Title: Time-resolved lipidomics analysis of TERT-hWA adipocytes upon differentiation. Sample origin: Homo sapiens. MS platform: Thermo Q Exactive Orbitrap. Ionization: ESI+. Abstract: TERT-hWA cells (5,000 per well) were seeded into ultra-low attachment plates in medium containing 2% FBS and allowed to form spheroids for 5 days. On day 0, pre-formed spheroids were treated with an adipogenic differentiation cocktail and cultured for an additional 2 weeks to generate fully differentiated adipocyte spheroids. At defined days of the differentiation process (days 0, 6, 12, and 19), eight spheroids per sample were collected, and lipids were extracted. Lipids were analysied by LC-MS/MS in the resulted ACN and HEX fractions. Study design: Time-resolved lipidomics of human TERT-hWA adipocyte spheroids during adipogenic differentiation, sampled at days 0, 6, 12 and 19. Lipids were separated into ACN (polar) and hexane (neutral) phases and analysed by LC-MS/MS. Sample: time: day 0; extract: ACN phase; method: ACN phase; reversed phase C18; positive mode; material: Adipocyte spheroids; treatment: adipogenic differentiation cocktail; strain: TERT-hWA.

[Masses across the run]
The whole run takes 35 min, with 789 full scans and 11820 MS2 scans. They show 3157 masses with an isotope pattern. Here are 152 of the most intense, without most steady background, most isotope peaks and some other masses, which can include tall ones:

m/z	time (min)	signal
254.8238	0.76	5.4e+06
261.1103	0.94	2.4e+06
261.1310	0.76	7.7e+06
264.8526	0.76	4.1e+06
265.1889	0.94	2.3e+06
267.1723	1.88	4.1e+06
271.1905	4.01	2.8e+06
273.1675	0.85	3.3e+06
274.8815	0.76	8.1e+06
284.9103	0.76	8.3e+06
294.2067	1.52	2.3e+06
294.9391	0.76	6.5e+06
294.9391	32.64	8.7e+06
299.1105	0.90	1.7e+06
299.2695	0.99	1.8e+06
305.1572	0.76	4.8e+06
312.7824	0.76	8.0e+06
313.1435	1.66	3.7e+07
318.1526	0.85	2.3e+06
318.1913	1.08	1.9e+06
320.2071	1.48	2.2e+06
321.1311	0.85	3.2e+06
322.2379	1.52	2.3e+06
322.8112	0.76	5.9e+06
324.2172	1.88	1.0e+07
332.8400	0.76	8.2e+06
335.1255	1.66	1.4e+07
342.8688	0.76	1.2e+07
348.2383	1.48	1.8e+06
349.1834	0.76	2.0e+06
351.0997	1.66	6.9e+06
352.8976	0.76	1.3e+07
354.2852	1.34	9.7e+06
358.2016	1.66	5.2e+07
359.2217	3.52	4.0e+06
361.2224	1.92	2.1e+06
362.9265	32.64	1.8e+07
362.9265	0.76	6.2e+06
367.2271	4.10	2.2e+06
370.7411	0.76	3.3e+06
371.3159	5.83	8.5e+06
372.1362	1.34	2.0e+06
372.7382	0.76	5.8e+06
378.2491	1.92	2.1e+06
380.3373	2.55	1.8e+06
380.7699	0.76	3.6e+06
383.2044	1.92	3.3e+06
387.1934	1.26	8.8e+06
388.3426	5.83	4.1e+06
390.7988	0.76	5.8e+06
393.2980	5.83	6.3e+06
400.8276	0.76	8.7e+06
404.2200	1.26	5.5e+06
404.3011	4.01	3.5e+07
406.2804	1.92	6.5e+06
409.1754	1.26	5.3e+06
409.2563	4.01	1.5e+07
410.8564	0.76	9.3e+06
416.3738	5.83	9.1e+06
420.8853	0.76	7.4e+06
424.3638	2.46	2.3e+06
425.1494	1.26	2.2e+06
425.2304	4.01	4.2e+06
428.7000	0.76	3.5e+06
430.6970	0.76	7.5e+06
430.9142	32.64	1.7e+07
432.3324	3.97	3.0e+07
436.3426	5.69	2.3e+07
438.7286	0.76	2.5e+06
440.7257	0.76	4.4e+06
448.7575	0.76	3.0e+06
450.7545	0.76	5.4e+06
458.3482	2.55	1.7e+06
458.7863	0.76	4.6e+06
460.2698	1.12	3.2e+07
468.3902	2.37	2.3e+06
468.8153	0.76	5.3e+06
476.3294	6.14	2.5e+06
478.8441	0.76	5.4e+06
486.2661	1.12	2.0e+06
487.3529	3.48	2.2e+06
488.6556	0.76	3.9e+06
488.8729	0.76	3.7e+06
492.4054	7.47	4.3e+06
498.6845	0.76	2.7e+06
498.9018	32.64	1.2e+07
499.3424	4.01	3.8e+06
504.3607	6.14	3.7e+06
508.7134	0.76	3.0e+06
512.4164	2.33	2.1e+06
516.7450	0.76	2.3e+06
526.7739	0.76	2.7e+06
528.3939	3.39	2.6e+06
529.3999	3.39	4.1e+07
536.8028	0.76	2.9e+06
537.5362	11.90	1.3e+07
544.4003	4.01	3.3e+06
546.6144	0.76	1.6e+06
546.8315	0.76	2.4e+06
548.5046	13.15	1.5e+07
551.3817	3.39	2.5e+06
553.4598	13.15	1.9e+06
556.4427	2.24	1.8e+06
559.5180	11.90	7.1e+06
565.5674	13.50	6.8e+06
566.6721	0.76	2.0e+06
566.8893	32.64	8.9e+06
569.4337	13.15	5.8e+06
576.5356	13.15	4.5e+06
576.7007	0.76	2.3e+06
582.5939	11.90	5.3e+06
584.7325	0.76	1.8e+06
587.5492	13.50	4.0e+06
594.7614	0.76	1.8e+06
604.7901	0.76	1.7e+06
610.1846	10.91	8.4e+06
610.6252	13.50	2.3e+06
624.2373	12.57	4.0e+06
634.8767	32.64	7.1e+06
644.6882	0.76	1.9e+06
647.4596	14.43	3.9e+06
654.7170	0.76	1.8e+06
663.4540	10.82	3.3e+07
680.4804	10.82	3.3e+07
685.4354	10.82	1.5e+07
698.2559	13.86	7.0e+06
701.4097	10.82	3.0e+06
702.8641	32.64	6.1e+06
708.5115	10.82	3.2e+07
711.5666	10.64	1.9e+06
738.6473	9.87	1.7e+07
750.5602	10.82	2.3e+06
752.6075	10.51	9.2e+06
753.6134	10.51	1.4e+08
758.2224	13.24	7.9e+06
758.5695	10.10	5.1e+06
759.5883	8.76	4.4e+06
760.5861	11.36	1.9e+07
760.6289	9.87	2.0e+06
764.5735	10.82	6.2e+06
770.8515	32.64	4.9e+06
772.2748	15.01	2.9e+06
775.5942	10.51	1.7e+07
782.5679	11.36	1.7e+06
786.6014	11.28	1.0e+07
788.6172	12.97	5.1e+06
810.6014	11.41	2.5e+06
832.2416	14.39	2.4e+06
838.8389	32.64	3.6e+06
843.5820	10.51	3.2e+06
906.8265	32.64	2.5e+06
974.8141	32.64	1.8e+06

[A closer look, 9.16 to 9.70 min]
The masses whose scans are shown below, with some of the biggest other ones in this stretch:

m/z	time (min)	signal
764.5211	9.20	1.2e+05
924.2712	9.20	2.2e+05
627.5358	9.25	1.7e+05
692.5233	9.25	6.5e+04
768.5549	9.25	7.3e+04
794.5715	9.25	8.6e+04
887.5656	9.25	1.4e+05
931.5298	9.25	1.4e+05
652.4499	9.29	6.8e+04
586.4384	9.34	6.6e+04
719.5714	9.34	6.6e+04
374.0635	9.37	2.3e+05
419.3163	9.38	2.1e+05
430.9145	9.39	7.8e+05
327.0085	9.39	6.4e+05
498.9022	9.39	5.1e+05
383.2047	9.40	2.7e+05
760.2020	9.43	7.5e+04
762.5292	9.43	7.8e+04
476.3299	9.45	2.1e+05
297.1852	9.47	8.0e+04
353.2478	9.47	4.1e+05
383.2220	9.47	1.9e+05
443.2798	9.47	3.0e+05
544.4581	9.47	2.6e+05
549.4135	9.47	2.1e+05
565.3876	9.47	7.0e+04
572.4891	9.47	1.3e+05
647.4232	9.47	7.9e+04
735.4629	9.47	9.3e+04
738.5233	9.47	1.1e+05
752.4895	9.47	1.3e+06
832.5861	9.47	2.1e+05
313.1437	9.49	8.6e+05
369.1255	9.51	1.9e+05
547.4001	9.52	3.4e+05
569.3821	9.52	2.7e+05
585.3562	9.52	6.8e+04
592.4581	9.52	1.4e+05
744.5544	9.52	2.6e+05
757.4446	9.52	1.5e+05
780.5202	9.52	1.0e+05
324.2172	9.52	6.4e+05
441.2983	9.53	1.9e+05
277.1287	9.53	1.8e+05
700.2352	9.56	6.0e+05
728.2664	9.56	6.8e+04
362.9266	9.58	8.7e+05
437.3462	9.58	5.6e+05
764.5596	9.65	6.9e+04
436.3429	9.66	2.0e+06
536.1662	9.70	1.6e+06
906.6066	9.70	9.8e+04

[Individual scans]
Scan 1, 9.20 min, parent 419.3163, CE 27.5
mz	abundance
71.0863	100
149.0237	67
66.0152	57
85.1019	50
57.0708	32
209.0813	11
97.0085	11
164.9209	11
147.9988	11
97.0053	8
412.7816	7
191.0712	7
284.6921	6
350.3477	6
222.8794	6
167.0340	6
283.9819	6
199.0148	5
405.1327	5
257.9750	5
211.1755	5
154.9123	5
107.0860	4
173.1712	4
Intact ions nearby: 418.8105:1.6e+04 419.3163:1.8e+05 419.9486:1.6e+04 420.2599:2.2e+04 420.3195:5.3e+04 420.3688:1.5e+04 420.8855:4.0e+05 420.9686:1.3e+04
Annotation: Ion formula probably C26H43O4+. This ion alone may not settle the call. (p = 0.85).
Annotated peaks: 209.0813 C11H13O4+; 191.0712 C11H11O3+; 167.0340 C8H7O4+; 149.0237 C8H5O3+; 107.0860 C8H11+; 85.1019 C6H13+; 71.0863 C5H11+; 57.0708 C4H9+

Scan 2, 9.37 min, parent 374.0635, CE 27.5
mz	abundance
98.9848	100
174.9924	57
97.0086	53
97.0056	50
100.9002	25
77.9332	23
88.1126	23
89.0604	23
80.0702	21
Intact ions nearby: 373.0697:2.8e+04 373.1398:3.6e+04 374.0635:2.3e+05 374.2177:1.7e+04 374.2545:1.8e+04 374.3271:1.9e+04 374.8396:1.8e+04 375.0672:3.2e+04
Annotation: Reads as inorganic or metal-containing ion. A better scan would help confirm this. (p = 0.78)

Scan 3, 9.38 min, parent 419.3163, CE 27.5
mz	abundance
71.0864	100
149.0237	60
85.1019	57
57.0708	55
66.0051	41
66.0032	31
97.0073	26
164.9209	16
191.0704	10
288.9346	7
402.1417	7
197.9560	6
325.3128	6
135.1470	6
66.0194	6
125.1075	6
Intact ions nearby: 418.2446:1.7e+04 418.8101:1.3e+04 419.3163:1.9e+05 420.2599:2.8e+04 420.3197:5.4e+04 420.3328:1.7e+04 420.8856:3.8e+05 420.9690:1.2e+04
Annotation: C26H43O4+; most likely C26H42O4 as [M+H]+. No structure assigned. (p = 0.74). Class: Benzene and substituted derivatives. A better scan would help confirm this.
Chance of each structure for C26H42O4 [M+H]+: Diisononyl phthalate, CC(C)CCCCCCOC(=O)c1ccccc1C(=O)OCCCCCCC(C)C (24%); Octyl decyl phthalate, CCCCCCCCCCOC(=O)c1ccccc1C(=O)OCCCCCCCC (8%); Dinonyl phthalate, CCCCCCCCCOC(=O)c1ccccc1C(=O)OCCCCCCCCC (5%); Bis(3,5,5-trimethylhexyl) phthalate, CC(CCOC(=O)c1ccccc1C(=O)OCCC(C)CC(C)(C)C)CC(C)(C)C (4%); bis(4,5-dimethylheptyl) benzene-1,2-dicarboxylate, CCC(C)C(C)CCCOC(=O)c1ccccc1C(=O)OCCCC(C)C(C)CC (3%); other (56%)
Annotated peaks: 191.0704 C11H11O3+; 149.0237 C8H5O3+; 85.1019 C6H13+; 71.0864 C5H11+; 57.0708 C4H9+

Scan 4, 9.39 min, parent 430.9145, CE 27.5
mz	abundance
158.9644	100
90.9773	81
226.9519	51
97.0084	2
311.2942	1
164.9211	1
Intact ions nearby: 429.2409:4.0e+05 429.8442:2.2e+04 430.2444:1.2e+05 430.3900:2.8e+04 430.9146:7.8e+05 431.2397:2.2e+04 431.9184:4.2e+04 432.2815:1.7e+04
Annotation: Reads as salt cluster ion. (p = 0.84)

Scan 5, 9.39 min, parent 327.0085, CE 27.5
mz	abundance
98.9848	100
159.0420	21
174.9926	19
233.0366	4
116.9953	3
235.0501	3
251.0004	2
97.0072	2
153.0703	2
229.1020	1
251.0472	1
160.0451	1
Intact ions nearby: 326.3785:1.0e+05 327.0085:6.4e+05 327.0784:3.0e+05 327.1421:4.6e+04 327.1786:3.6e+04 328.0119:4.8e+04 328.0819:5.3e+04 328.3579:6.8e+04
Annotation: Ion formula probably C9H19Cl3O4P+.

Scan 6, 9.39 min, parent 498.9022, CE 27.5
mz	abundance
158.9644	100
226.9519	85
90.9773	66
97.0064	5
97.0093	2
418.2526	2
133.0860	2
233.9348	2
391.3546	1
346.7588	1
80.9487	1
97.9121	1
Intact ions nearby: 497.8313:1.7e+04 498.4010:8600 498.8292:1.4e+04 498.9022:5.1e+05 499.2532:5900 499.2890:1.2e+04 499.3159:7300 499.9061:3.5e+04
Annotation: Reads as salt cluster ion. (p = 0.96)

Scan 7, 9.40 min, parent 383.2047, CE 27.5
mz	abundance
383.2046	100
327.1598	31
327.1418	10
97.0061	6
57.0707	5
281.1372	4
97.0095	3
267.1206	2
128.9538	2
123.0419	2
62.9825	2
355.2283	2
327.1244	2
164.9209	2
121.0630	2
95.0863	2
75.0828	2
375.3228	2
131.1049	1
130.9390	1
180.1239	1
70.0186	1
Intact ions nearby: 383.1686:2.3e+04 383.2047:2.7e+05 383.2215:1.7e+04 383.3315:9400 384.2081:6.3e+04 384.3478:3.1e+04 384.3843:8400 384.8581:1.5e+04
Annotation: Ion formula C18H32NaO7+; adduct and structure open.

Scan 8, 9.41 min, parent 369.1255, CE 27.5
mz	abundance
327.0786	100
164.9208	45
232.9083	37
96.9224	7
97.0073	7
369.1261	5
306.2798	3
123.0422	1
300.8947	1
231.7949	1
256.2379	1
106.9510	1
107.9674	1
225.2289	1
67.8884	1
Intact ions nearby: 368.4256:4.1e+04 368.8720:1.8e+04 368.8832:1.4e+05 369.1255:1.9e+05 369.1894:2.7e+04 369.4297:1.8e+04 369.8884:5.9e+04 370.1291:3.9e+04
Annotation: Ion formula probably C21H22O4P+. The call may need more than this one scan. (p = 0.76) The spectrum may be mixed.
Chance of each structure for C21H21O4P [M+H]+: 2-Isopropylphenyl diphenyl phosphate, CC(C)c1ccccc1OP(=O)(Oc1ccccc1)Oc1ccccc1 (12%); other (88%)
Annotated peaks: 369.1261 C21H22O4P+ (precursor); 327.0786 C18H16O4P+ (C3H6 lost)

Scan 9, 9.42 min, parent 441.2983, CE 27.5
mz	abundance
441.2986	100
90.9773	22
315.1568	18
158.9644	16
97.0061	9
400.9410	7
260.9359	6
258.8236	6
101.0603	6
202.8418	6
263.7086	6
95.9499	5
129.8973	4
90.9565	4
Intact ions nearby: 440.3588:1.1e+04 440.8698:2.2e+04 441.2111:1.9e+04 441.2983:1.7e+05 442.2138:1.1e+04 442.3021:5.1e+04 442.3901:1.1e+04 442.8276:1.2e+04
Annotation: Ion formula C26H42NaO4+; adduct and structure open. A better scan would help confirm this.

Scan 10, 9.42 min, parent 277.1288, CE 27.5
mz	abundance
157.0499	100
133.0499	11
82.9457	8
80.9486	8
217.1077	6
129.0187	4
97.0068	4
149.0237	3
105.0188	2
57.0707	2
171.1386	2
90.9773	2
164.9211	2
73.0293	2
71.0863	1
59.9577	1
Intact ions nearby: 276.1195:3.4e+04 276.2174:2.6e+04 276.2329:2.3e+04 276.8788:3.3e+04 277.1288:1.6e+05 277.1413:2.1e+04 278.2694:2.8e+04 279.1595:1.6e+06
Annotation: Likely Triethyl citrate, CCOC(=O)CC(O)(CC(=O)OCC)C(=O)OCC (C12H20O7, [M+H]+). (p = 0.88). Class: Carboxylic acids and derivatives.
Chance of each structure for C12H20O7 [M+H]+: Triethyl citrate, CCOC(=O)CC(O)(CC(=O)OCC)C(=O)OCC (88%); other (12%)
Annotated peaks: 217.1077 C10H17O5+ (C2H4O2 lost); 157.0499 C7H9O4+; 133.0499 C5H9O4+

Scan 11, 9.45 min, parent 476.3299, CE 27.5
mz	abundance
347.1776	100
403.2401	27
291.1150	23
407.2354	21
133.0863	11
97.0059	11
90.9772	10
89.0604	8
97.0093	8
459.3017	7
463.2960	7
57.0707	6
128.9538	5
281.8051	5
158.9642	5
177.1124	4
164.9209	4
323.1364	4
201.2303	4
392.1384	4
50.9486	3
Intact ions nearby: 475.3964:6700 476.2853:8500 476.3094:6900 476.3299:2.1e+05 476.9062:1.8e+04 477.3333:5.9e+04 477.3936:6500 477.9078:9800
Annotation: [M+NH4]+ of C28H43O3P; best candidate, uncertain: bis(2,4-ditert-butylphenyl) hydrogen phosphite, CC(C)(C)c1ccc(OP(O)Oc2ccc(C(C)(C)C)cc2C(C)(C)C)c(C(C)(C)C)c1. (p = 0.54). Class: Benzene and substituted derivatives.
Chance of each structure for C28H43O3P [M+NH4]+: bis(2,4-ditert-butylphenyl) hydrogen phosphite, CC(C)(C)c1ccc(OP(O)Oc2ccc(C(C)(C)C)cc2C(C)(C)C)c(C(C)(C)C)c1 (54%); other (46%)
Annotated peaks: 403.2401 C24H36O3P+ (C4H11N lost); 347.1776 C20H28O3P+; 291.1150 C16H20O3P+; 97.0059 CH6O3P+; 57.0707 C4H9+

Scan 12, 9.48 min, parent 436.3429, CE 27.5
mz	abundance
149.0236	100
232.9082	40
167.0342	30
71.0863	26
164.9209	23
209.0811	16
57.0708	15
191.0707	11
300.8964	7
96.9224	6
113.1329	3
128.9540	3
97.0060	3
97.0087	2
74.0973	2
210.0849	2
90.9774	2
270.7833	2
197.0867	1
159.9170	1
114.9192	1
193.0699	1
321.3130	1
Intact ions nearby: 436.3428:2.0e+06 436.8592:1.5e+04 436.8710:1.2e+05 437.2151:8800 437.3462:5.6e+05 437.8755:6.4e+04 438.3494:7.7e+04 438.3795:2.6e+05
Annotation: Tentatively Diisononyl phthalate, CC(C)CCCCCCOC(=O)c1ccccc1C(=O)OCCCCCCC(C)C or a related isomer (C26H42O4, [M+NH4]+). (p = 0.68). Class: Benzene and substituted derivatives.
Chance of each structure for C26H42O4 [M+NH4]+: Diisononyl phthalate, CC(C)CCCCCCOC(=O)c1ccccc1C(=O)OCCCCCCC(C)C (27%); 3-O-pentadecyl 1-O-propyl benzene-1,3-dicarboxylate, CCCCCCCCCCCCCCCOC(=O)c1cccc(C(=O)OCCC)c1 (3%); Dinonyl phthalate, CCCCCCCCCOC(=O)c1ccccc1C(=O)OCCCCCCCCC (3%); Octyl decyl phthalate, CCCCCCCCCCOC(=O)c1ccccc1C(=O)OCCCCCCCC (3%); other (64%)
Annotated peaks: 209.0811 C11H13O4+; 191.0707 C11H11O3+; 167.0342 C8H7O4+; 149.0236 C8H5O3+; 71.0863 C5H11+; 57.0708 C4H9+

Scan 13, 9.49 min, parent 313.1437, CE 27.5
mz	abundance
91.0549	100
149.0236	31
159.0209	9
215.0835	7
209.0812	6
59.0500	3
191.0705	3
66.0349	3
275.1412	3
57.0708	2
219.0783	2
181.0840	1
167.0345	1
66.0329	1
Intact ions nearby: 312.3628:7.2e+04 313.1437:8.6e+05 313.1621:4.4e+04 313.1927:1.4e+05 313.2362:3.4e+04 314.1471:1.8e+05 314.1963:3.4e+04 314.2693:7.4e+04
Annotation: Likely Benzyl butyl phthalate, CCCCOC(=O)c1ccccc1C(=O)OCc1ccccc1 or a close isomer (C19H20O4, [M+H]+). (p = 0.83). Class: Benzene and substituted derivatives.
Annotated peaks: 209.0812 C11H13O4+; 149.0236 C8H5O3+; 91.0549 C7H7+

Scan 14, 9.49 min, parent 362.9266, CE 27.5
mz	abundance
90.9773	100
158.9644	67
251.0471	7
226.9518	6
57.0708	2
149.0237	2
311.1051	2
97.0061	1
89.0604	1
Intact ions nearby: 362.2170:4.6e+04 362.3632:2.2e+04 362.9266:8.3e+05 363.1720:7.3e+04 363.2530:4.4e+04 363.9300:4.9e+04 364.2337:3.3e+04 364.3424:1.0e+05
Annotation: Reads as salt cluster ion. (p = 0.94)

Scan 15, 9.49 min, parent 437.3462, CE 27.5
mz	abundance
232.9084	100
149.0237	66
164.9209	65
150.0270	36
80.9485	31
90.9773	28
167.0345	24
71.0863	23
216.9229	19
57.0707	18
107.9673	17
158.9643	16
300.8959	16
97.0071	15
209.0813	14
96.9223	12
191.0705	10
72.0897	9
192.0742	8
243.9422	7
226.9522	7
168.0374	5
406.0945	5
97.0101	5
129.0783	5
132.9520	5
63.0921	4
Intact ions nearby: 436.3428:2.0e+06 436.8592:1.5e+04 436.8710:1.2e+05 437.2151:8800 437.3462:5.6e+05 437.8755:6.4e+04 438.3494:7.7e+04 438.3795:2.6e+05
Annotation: Ion formula C26H46NO4+; adduct and structure open. What was isolated is the M+1 isotope of that ion.

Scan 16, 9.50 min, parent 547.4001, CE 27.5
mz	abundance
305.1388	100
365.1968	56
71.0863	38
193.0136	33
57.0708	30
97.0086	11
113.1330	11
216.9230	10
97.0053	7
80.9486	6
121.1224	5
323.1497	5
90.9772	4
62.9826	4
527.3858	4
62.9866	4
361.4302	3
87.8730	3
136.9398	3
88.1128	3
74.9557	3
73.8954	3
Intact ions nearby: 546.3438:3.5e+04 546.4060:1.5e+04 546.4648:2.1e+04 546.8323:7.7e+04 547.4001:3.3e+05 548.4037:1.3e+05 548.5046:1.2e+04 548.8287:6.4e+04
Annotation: Tentatively trioctyl benzene-1,2,4-tricarboxylate, CCCCCCCCOC(=O)c1ccc(C(=O)OCCCCCCCC)c(C(=O)OCCCCCCCC)c1 or a related isomer (C33H54O6, [M+H]+). (p = 0.51). Class: Benzene and substituted derivatives.
Chance of each structure for C33H54O6 [M+H]+: Tris(2-ethylhexyl)trimellitate, CCCCC(CC)COC(=O)c1ccc(C(=O)OCC(CC)CCCC)c(C(=O)OCC(CC)CCCC)c1 (17%); trioctyl benzene-1,2,4-tricarboxylate, CCCCCCCCOC(=O)c1ccc(C(=O)OCCCCCCCC)c(C(=O)OCCCCCCCC)c1 (17%); tris(6-methylheptyl) benzene-1,2,4-tricarboxylate, CC(C)CCCCCOC(=O)c1ccc(C(=O)OCCCCCC(C)C)c(C(=O)OCCCCCC(C)C)c1 (11%); other (55%)
Annotated peaks: 365.1968 C20H29O6+; 323.1497 C17H23O6+; 305.1388 C17H21O5+; 193.0136 C9H5O5+; 113.1330 C8H17+; 71.0863 C5H11+; 57.0708 C4H9+

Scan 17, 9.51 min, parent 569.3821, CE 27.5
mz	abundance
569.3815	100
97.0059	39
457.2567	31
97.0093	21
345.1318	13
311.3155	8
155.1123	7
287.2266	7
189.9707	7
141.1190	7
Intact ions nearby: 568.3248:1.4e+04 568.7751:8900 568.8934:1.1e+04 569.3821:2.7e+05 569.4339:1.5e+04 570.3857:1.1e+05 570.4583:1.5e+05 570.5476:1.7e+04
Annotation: Comes out with scan 16, and together they fit one molecule, C33H54O6, as [M+H]+ there and [M+Na]+ here. The ion is then C33H54NaO6+.
Annotated peaks: 569.3815 C33H54NaO6+ (precursor); 457.2567 C25H38NaO6+; 345.1318 C17H22NaO6+

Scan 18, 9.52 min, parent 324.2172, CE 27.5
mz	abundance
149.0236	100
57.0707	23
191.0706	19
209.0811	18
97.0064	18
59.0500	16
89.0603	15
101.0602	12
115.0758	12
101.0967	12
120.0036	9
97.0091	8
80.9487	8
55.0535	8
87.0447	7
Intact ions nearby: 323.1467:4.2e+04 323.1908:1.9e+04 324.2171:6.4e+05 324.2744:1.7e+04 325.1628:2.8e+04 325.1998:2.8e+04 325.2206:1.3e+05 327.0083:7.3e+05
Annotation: C18H30NO4+; most likely C18H26O4 as [M+NH4]+. No structure assigned. (p = 0.73). Class: Benzene and substituted derivatives.
Chance of each structure for C18H26O4 [M+NH4]+: 2-O-heptyl 1-O-propyl benzene-1,2-dicarboxylate, CCCCCCCOC(=O)c1ccccc1C(=O)OCCC (16%); CCCOC(=O)c1ccccc1C(=O)OC(C(C)C)C(C)C (6%); 4-O-heptyl 1-O-propyl benzene-1,4-dicarboxylate, CCCCCCCOC(=O)c1ccc(C(=O)OCCC)cc1 (5%); 3-O-heptyl 1-O-propyl benzene-1,3-dicarboxylate, CCCCCCCOC(=O)c1cccc(C(=O)OCCC)c1 (3%); other (70%)
Annotated peaks: 209.0811 C11H13O4+; 149.0236 C8H5O3+; 115.0758 C6H11O2+; 101.0967 C6H13O+; 101.0602 C5H9O2+; 87.0447 C4H7O2+; 59.0500 C3H7O+; 57.0707 C4H9+; 55.0535 C4H7+

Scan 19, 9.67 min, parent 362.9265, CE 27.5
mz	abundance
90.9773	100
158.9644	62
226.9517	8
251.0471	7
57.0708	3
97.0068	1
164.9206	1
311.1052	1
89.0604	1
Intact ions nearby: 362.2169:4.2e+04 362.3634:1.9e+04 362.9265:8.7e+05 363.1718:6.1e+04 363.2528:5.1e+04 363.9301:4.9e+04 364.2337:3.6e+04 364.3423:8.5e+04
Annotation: Reads as salt cluster ion. (p = 0.94)

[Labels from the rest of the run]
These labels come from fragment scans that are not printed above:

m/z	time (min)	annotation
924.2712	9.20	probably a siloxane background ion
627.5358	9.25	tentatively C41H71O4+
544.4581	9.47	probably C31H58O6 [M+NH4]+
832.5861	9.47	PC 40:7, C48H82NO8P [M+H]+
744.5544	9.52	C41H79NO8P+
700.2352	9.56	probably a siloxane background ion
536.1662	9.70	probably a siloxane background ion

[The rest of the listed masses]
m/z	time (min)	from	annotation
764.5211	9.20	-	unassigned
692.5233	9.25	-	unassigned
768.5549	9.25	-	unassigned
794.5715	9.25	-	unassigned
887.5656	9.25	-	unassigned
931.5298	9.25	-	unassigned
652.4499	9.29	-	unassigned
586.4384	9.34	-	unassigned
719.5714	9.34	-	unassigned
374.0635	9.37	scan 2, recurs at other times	probably an inorganic or metal-containing ion (perhaps background, or a peak's tail)
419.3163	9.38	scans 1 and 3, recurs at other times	probably C26H42O4 [M+H]+ (perhaps background, or a peak's tail)
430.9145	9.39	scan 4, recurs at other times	probably a salt cluster ion (perhaps background, or a peak's tail)
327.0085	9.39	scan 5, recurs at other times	tentatively C9H19Cl3O4P+ (perhaps background, or a peak's tail)
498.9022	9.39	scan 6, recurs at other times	probably a salt cluster ion (perhaps background, or a peak's tail)
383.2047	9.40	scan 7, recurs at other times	probably C18H32NaO7+ (perhaps background, or a peak's tail)
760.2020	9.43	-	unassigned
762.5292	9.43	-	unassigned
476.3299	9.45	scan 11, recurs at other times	tentatively bis(2,4-ditert-butylphenyl) hydrogen phosphite, C28H43O3P [M+NH4]+, usually a lab contaminant (perhaps background, or a peak's tail)
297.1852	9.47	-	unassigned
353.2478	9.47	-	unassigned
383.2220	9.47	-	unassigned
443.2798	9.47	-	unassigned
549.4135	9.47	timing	probably [M+Na]+ of the molecule that gives 544.4581 (C31H58O6)
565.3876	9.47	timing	probably [M+K]+ of the molecule that gives 544.4581 (C31H58O6)
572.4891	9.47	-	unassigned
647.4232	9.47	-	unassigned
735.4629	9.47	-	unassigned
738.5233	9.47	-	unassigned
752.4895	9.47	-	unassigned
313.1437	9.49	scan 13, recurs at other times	likely Benzyl butyl phthalate or an isomer, C19H20O4 [M+H]+, usually a lab contaminant (perhaps background, or a peak's tail)
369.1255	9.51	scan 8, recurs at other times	tentatively C21H22O4P+ (the spectrum may be mixed) (perhaps background, or a peak's tail)
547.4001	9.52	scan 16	tentatively trioctyl benzene-1,2,4-tricarboxylate or an isomer, C33H54O6 [M+H]+, usually a lab contaminant
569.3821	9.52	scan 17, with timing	probably [M+Na]+ of the molecule that gives 547.4001 (tentatively trioctyl benzene-1,2,4-tricarboxylate or an isomer), usually a lab contaminant
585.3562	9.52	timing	probably [M+K]+ of the molecule that gives 547.4001 (tentatively trioctyl benzene-1,2,4-tricarboxylate or an isomer), usually a lab contaminant
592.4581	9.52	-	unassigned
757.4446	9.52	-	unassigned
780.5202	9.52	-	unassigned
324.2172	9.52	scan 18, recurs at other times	probably C18H26O4 [M+NH4]+ (perhaps background, or a peak's tail)
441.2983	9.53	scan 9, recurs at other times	probably C26H42NaO4+ (perhaps background, or a peak's tail)
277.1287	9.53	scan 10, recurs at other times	likely Triethyl citrate, C12H20O7 [M+H]+, usually a lab contaminant (perhaps background, or a peak's tail)
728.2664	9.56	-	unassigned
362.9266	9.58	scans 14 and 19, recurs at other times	probably a salt cluster ion (perhaps background, or a peak's tail)
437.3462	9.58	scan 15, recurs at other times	perhaps an isotope peak of C26H46NO4+ (perhaps background, or a peak's tail)
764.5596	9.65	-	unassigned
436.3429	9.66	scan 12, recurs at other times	tentatively Diisononyl phthalate or an isomer, C26H42O4 [M+NH4]+, usually a lab contaminant (perhaps background, or a peak's tail)
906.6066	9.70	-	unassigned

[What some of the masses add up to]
- At 9.47 min, 3 masses probably come from one molecule, C31H58O6: 544.4581 [M+NH4]+, 549.4135 [M+Na]+ and 565.3876 [M+K]+.
- At 9.52 min, 3 masses probably come from one molecule, tentatively trioctyl benzene-1,2,4-tricarboxylate or an isomer (C33H54O6), usually a lab contaminant: 547.4001 [M+H]+, 569.3821 [M+Na]+ and 585.3562 [M+K]+.